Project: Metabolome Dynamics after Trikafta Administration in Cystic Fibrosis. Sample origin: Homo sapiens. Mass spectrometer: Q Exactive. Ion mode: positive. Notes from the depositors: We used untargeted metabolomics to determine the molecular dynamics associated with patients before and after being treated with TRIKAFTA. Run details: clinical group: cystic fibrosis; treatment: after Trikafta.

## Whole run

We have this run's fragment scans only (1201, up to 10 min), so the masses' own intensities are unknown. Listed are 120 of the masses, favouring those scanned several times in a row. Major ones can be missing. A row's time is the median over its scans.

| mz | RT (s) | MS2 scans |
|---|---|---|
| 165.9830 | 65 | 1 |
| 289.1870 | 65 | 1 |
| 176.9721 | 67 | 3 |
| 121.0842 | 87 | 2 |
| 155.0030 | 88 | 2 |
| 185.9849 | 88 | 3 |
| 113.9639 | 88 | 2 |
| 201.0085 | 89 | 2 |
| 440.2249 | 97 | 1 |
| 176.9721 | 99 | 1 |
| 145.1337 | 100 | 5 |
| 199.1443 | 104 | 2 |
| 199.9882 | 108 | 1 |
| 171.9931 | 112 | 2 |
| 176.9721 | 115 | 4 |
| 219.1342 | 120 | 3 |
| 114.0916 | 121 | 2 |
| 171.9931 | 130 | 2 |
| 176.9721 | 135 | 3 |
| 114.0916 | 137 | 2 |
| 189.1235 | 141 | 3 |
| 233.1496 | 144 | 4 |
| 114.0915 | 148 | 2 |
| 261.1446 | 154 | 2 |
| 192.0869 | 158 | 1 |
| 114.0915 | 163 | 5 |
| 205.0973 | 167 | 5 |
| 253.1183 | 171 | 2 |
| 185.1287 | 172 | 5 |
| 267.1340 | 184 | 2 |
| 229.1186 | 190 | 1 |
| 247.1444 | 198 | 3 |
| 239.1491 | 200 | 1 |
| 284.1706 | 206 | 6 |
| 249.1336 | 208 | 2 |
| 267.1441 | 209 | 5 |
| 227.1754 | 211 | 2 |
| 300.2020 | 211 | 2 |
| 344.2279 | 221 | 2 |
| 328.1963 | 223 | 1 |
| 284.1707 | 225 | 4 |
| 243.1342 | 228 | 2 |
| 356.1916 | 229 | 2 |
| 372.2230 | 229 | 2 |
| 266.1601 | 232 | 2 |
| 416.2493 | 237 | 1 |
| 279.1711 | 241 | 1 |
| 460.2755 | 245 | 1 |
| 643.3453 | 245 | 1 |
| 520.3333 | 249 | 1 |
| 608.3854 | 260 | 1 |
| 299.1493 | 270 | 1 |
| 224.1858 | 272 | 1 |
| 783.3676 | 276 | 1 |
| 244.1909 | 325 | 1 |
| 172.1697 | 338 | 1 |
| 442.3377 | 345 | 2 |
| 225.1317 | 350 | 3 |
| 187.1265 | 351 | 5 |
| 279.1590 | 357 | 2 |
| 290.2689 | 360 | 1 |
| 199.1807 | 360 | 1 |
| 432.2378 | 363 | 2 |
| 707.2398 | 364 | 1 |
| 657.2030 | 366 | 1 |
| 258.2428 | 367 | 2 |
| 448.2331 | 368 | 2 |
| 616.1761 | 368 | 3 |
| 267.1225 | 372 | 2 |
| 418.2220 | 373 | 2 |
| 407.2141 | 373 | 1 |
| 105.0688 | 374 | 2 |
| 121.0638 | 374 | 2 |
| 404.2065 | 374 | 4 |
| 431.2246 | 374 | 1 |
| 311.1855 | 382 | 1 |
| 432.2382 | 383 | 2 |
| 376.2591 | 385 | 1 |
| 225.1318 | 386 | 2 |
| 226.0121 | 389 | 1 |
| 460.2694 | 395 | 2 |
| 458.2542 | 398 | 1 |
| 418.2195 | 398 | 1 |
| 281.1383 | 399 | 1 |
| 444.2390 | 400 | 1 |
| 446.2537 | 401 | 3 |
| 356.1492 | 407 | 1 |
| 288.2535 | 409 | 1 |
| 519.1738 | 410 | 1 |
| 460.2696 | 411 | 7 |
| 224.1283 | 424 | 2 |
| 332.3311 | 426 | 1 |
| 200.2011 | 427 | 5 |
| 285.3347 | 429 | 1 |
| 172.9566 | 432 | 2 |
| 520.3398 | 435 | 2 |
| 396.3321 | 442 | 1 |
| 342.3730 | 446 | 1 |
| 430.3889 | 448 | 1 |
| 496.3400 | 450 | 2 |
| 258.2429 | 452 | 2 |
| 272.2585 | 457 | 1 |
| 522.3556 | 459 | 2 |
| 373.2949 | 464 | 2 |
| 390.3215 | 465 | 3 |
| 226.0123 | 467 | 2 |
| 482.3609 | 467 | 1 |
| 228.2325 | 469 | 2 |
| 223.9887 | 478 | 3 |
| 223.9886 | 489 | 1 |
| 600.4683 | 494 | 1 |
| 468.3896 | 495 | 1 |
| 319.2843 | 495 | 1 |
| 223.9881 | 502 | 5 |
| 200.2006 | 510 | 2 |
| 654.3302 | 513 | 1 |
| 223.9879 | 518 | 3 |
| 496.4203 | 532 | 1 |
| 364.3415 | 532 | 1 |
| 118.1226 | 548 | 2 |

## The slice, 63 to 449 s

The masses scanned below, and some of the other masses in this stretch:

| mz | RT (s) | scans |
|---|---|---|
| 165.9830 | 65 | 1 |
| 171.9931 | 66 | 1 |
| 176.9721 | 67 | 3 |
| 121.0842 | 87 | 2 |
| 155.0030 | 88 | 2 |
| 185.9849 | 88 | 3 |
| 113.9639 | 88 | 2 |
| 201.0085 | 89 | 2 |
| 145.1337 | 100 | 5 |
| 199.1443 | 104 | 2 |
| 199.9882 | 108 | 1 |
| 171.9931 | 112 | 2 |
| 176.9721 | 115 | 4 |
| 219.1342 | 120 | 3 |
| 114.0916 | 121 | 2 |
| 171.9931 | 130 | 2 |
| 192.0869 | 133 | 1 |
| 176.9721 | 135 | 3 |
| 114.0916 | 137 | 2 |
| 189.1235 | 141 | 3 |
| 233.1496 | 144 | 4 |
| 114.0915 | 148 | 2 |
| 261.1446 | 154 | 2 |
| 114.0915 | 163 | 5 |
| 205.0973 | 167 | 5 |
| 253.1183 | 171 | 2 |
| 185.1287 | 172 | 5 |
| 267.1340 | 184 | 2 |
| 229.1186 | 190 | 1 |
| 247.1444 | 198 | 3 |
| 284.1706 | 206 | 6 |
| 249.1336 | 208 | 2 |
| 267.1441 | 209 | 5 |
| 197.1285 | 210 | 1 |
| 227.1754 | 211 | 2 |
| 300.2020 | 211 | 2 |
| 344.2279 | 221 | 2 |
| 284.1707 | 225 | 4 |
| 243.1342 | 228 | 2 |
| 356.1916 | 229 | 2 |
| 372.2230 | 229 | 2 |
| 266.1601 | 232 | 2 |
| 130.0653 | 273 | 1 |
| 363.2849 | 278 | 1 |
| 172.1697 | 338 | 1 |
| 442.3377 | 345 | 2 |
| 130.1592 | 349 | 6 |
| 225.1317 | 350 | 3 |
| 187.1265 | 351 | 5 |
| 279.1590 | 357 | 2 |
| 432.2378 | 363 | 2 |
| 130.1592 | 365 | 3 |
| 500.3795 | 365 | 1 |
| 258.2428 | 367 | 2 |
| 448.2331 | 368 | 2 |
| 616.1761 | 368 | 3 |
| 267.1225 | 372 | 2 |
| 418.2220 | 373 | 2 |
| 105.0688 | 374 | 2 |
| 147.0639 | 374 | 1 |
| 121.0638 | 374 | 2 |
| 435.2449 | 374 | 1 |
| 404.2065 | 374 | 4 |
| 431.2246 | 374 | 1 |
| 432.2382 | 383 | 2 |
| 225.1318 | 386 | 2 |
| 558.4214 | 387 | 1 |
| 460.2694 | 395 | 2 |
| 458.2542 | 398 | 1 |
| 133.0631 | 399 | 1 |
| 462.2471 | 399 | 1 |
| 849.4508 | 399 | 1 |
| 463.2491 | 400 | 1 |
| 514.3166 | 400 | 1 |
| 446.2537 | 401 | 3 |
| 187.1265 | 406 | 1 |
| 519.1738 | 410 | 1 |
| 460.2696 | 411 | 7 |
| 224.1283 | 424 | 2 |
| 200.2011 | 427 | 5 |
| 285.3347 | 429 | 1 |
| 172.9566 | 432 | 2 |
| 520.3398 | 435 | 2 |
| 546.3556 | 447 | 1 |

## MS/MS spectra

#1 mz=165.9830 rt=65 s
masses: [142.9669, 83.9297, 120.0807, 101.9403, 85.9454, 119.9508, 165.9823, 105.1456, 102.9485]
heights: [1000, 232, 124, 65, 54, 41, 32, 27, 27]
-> Likely inorganic or metal-containing ion.

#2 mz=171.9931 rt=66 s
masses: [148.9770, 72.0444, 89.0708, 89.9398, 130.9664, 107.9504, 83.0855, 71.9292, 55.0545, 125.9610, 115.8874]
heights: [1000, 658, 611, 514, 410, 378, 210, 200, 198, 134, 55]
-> Likely inorganic or metal-containing ion.

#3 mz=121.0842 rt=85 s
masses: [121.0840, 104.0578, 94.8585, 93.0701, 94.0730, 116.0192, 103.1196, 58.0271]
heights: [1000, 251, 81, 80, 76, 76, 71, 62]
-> Neutral losses: NH3 to 104.0578, HCN to 94.0730. No formula scored well. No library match.

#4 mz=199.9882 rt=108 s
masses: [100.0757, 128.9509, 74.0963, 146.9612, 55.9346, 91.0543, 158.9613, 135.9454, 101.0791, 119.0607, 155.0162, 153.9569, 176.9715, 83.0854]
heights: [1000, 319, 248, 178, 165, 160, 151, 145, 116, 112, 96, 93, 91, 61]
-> Likely inorganic or metal-containing ion. A better scan would help confirm this.

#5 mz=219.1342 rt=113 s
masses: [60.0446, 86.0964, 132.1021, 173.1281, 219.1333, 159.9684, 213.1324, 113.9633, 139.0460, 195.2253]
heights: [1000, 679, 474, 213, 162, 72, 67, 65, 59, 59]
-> Neutral losses: CH2O2 to 173.1281. Tentatively Serylleucine, CC(C)CC(NC(=O)C(N)CO)C(=O)O or a related isomer (C9H18N2O4, [M+H]+).

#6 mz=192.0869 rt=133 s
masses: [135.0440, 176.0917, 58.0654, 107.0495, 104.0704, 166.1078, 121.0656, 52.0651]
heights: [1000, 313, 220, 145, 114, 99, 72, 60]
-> Small ions: 104.0704 C4H10NO2+, 58.0654 C3H8N+. No formula scored well. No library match.

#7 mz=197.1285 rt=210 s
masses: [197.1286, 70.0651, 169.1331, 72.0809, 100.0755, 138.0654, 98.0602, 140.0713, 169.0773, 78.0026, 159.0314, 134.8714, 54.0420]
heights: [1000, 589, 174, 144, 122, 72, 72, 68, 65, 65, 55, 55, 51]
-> Neutral losses: CO to 169.1331. Likely formula C10H16N2O2 ([M+H]+, ion C10H17N2O2+).

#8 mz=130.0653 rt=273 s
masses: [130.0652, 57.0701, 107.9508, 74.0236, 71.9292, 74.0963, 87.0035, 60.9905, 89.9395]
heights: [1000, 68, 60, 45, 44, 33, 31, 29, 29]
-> Ion formula probably C9H8N+. May be an in-source fragment.

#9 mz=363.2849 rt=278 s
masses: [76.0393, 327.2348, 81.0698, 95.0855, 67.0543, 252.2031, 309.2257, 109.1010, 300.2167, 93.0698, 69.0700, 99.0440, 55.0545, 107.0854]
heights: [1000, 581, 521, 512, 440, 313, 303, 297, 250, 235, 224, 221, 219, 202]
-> Small ions: 109.1010 C8H13+, 95.0855 C7H11+, 81.0698 C6H9+, 76.0393 C2H6NO2+, 67.0543 C5H7+. No formula scored well. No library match.

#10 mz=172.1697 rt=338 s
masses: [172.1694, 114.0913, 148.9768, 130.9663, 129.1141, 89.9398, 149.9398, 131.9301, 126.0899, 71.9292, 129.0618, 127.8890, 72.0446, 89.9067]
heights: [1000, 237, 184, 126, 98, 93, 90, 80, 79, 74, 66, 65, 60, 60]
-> Ion formula probably C10H22NO+.

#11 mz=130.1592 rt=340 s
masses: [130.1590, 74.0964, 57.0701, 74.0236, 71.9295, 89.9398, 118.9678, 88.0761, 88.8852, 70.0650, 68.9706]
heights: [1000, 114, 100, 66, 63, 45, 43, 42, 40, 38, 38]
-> Neutral losses: C4H8 to 74.0964. The ion is C8H20N+.

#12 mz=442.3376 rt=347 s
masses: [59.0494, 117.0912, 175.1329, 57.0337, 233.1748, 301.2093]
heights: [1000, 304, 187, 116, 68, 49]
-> [M+NH4]+ of C21H44O8, probably PPG (7), CC(O)COC(C)COC(C)COC(C)COC(C)COC(C)COC(C)CO. Class: Organooxygen compounds.
Chance of each structure for C21H44O8 [M+NH4]+: PPG (7), CC(O)COC(C)COC(C)COC(C)COC(C)COC(C)COC(C)CO 85% | CC(O)COCC(C)OCC(C)OCC(C)OCC(C)OCC(C)OCC(C)O 3% | not listed 12%

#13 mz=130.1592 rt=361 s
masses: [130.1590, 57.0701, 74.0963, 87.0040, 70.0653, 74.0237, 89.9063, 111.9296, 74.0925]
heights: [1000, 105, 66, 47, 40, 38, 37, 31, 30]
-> Neutral losses: C4H8 to 74.0963. Assigned ions: 74.0963 C4H12N+, 57.0701 C4H9+. The ion is C8H20N+.

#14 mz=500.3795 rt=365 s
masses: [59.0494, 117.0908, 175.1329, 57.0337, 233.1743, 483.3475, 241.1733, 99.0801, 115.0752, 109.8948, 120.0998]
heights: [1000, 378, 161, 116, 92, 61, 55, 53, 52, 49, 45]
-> [M+NH4]+ of C24H50O9, probably PPG (8), CC(O)COC(C)COC(C)COC(C)COC(C)COC(C)COC(C)COC(C)CO.
Chance of each structure for C24H50O9 [M+NH4]+: PPG (8), CC(O)COC(C)COC(C)COC(C)COC(C)COC(C)COC(C)COC(C)CO 72% | CC(O)COC(C)COC(C)COC(C)COCC(C)OCC(C)OCC(C)OCC(C)O 6% | not listed 22%

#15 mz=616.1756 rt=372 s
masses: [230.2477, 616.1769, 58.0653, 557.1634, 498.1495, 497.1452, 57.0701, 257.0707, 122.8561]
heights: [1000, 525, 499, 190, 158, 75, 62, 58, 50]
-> Small ions: 58.0653 C3H8N+, 57.0701 C4H9+. No formula scored well. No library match.

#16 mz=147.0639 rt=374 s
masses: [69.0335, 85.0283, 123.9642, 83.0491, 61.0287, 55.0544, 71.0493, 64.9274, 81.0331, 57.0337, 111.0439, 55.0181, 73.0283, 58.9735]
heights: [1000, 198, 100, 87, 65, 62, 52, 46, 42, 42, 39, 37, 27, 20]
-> Small ions: 85.0283 C4H5O2+, 83.0491 C5H7O+, 69.0335 C4H5O+, 61.0287 C2H5O2+, 55.0544 C4H7+. No formula scored well. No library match.

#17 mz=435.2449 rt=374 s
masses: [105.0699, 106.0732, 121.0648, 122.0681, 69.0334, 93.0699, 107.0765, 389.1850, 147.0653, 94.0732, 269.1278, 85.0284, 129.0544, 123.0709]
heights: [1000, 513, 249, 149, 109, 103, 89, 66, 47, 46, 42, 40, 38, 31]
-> Small ions: 121.0648 C8H9O+, 105.0699 C8H9+, 93.0699 C7H9+, 69.0334 C4H5O+. Ranked ion formulas (unconfirmed): C18H35N4O8+ 0.15. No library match.

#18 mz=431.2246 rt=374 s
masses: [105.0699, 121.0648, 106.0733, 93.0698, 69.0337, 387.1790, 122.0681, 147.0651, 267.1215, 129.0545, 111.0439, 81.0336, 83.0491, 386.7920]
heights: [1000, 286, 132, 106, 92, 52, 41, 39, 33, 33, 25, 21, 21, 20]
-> Small ions: 121.0648 C8H9O+, 105.0699 C8H9+, 93.0698 C7H9+, 69.0337 C4H5O+. No formula scored well. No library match.

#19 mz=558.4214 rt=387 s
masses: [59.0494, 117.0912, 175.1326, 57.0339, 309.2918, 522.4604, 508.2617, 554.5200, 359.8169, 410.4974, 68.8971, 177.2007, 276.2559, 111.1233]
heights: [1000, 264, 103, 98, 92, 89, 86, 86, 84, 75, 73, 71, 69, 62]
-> Small ions: 117.0912 C6H13O2+, 59.0494 C3H7O+, 57.0339 C3H5O+. No formula scored well. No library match.

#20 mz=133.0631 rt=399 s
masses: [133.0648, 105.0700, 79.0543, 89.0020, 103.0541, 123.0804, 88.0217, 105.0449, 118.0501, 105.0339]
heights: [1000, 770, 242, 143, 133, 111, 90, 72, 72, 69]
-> Assigned ions: 105.0700 C8H9+, 79.0543 C6H7+. Likely formula C9H8O ([M+H]+, ion C9H9O+).

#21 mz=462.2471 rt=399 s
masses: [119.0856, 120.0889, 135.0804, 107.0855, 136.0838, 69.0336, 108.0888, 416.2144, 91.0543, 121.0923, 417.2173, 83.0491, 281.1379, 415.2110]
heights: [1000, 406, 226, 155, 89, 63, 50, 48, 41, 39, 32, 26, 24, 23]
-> Small ions: 135.0804 C9H11O+, 119.0856 C9H11+, 107.0855 C8H11+, 69.0336 C4H5O+. No formula scored well. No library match.

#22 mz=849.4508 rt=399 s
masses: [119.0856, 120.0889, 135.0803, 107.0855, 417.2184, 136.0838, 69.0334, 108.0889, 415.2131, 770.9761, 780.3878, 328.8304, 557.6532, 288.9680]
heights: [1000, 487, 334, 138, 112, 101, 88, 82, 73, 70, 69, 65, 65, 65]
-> Small ions: 135.0803 C9H11O+, 119.0856 C9H11+, 107.0855 C8H11+, 69.0334 C4H5O+. No formula scored well. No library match.

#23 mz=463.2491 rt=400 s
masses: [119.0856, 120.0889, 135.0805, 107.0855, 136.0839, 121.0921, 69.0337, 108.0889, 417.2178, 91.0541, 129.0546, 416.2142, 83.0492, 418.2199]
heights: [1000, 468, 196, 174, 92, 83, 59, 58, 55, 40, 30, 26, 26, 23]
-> Small ions: 135.0805 C9H11O+, 119.0856 C9H11+, 107.0855 C8H11+, 69.0337 C4H5O+. No formula scored well. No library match.

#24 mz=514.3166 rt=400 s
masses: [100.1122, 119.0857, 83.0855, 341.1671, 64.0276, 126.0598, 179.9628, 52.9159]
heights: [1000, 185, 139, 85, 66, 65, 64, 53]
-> Ion formula probably C30H44NO6+.

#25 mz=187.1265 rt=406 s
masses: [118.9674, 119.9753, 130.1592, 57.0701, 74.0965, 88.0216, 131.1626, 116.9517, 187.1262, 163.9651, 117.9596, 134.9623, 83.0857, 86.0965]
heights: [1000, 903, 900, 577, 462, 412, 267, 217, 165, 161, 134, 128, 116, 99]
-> Ion formula probably C9H19N2S+. The call may need more than this one scan.

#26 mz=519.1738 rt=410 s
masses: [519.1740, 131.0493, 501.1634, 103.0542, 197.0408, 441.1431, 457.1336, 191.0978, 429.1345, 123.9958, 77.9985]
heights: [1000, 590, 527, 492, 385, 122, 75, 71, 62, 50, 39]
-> Neutral losses: H2O to 501.1634. [M+H]+ of C26H25F3N2O6, probably Tezacaftor metabolite M1, CC1(C)c2cc3cc(NC(=O)C4(c5ccc6c(c5)OC(F)(F)O6)CC4)c(F)cc3n2CC(CO)OC1O. Class: Indoles and derivatives.
Chance of each structure for C26H25F3N2O6 [M+H]+: Tezacaftor metabolite M1, CC1(C)c2cc3cc(NC(=O)C4(c5ccc6c(c5)OC(F)(F)O6)CC4)c(F)cc3n2CC(CO)OC1O 86% | not listed 14%

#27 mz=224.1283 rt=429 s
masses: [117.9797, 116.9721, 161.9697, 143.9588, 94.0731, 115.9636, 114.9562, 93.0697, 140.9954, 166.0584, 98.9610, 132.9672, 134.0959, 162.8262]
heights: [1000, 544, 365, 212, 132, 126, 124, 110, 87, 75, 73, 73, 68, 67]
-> Likely inorganic or metal-containing ion.

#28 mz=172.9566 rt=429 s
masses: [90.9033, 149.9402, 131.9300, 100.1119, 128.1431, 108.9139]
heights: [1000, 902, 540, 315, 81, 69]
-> Likely inorganic or metal-containing ion.

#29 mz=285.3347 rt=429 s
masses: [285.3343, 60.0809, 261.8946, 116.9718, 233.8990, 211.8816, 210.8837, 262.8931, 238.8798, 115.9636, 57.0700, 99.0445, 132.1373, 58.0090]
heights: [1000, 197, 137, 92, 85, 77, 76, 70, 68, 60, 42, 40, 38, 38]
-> Small ions: 60.0809 C3H10N+, 57.0700 C4H9+. No formula scored well. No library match.

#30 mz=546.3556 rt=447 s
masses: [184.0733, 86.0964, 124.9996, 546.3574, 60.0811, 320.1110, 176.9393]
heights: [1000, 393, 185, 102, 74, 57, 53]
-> Fragment formulas: 184.0733 C5H15NO4P+, 86.0964 C5H12N+. Likely formula C28H52NO7P ([M+H]+, ion C28H53NO7P+).

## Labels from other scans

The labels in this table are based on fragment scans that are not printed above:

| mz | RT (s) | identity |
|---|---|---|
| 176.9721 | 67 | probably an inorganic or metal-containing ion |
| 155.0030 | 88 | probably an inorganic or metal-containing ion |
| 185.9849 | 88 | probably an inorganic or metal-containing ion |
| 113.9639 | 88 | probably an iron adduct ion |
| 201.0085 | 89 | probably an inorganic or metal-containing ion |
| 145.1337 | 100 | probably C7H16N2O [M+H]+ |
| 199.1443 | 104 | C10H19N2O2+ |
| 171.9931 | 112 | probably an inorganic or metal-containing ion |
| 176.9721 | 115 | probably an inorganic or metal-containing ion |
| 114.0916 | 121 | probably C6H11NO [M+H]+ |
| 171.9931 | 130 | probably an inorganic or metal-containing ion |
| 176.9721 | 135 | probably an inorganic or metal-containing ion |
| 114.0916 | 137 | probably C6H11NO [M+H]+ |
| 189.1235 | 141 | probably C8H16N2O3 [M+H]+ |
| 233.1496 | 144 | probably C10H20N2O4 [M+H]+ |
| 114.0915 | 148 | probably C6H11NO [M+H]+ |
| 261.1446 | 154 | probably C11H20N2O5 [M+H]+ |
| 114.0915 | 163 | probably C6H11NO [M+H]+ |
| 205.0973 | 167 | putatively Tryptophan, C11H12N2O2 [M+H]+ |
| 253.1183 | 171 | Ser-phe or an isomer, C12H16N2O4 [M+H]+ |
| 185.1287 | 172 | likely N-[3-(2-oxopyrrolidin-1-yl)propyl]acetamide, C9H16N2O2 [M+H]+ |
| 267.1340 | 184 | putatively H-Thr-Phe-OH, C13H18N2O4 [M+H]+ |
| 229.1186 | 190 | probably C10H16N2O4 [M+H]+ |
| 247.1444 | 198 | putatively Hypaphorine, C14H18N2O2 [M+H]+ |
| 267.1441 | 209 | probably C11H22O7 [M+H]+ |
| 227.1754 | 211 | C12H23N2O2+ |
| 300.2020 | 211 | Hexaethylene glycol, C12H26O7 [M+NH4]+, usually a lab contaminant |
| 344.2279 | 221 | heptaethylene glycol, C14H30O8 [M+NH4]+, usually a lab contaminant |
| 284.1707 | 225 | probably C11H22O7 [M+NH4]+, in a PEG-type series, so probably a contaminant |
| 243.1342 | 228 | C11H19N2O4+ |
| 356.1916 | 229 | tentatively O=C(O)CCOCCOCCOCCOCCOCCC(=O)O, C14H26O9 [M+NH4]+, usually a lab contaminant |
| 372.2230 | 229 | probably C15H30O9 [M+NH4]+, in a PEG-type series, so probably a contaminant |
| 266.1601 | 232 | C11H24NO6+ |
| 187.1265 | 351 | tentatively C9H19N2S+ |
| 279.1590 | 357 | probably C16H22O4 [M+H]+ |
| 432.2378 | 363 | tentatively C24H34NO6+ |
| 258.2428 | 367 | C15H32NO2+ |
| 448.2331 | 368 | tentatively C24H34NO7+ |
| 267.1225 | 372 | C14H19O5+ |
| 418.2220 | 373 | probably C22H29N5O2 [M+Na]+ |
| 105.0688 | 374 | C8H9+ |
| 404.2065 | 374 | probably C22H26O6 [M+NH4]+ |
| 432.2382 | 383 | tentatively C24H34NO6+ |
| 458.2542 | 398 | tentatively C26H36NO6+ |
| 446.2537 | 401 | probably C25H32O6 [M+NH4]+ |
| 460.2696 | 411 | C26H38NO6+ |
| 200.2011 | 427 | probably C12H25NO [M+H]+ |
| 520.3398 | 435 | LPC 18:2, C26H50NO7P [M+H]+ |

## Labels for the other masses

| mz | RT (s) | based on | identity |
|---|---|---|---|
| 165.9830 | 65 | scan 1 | probably an inorganic or metal-containing ion |
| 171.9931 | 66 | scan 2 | probably an inorganic or metal-containing ion |
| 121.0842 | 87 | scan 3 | unknown |
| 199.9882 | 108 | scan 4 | probably an inorganic or metal-containing ion |
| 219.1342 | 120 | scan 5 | tentatively Serylleucine or an isomer, C9H18N2O4 [M+H]+ |
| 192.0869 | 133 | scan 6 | unknown |
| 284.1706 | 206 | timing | probably [M+NH4]+ of the molecule that gives 267.1441 (C11H22O7) |
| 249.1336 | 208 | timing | probably [M+H-H2O]+ of the molecule that gives 267.1441 (C11H22O7) |
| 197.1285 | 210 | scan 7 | probably C10H16N2O2 [M+H]+ |
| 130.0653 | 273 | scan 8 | tentatively C9H8N+ |
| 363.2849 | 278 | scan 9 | unknown |
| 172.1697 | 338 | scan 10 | tentatively C10H22NO+ |
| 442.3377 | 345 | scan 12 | likely PPG (7), C21H44O8 [M+NH4]+, usually a lab contaminant |
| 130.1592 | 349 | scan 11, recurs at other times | probably C8H20N+ (perhaps background, or a peak's tail) |
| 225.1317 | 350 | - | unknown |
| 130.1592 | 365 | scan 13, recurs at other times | probably C8H20N+ (perhaps background, or a peak's tail) |
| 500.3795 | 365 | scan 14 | likely PPG (8), C24H50O9 [M+NH4]+, usually a lab contaminant |
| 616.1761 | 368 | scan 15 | unknown |
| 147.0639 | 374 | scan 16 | unknown |
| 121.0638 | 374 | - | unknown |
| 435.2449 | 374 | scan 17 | unknown |
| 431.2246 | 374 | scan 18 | unknown |
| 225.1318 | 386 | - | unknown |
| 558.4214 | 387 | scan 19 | unknown |
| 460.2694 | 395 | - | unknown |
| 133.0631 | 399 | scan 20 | probably C9H8O [M+H]+ |
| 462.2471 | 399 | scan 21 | unknown |
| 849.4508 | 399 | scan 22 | unknown |
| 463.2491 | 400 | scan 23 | unknown |
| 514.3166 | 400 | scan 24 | tentatively C30H44NO6+ |
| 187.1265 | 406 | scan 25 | tentatively C9H19N2S+ |
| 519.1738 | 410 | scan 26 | likely Tezacaftor metabolite M1, C26H25F3N2O6 [M+H]+ |
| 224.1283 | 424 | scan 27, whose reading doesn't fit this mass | unknown |
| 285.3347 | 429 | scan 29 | unknown |
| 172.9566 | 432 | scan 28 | probably an inorganic or metal-containing ion |
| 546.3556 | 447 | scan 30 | probably C28H52NO7P [M+H]+ |

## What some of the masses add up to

- At 209 s, 3 masses probably come from one molecule, C11H22O7: 267.1441 [M+H]+, 284.1706 [M+NH4]+ and 249.1336 [M+H-H2O]+.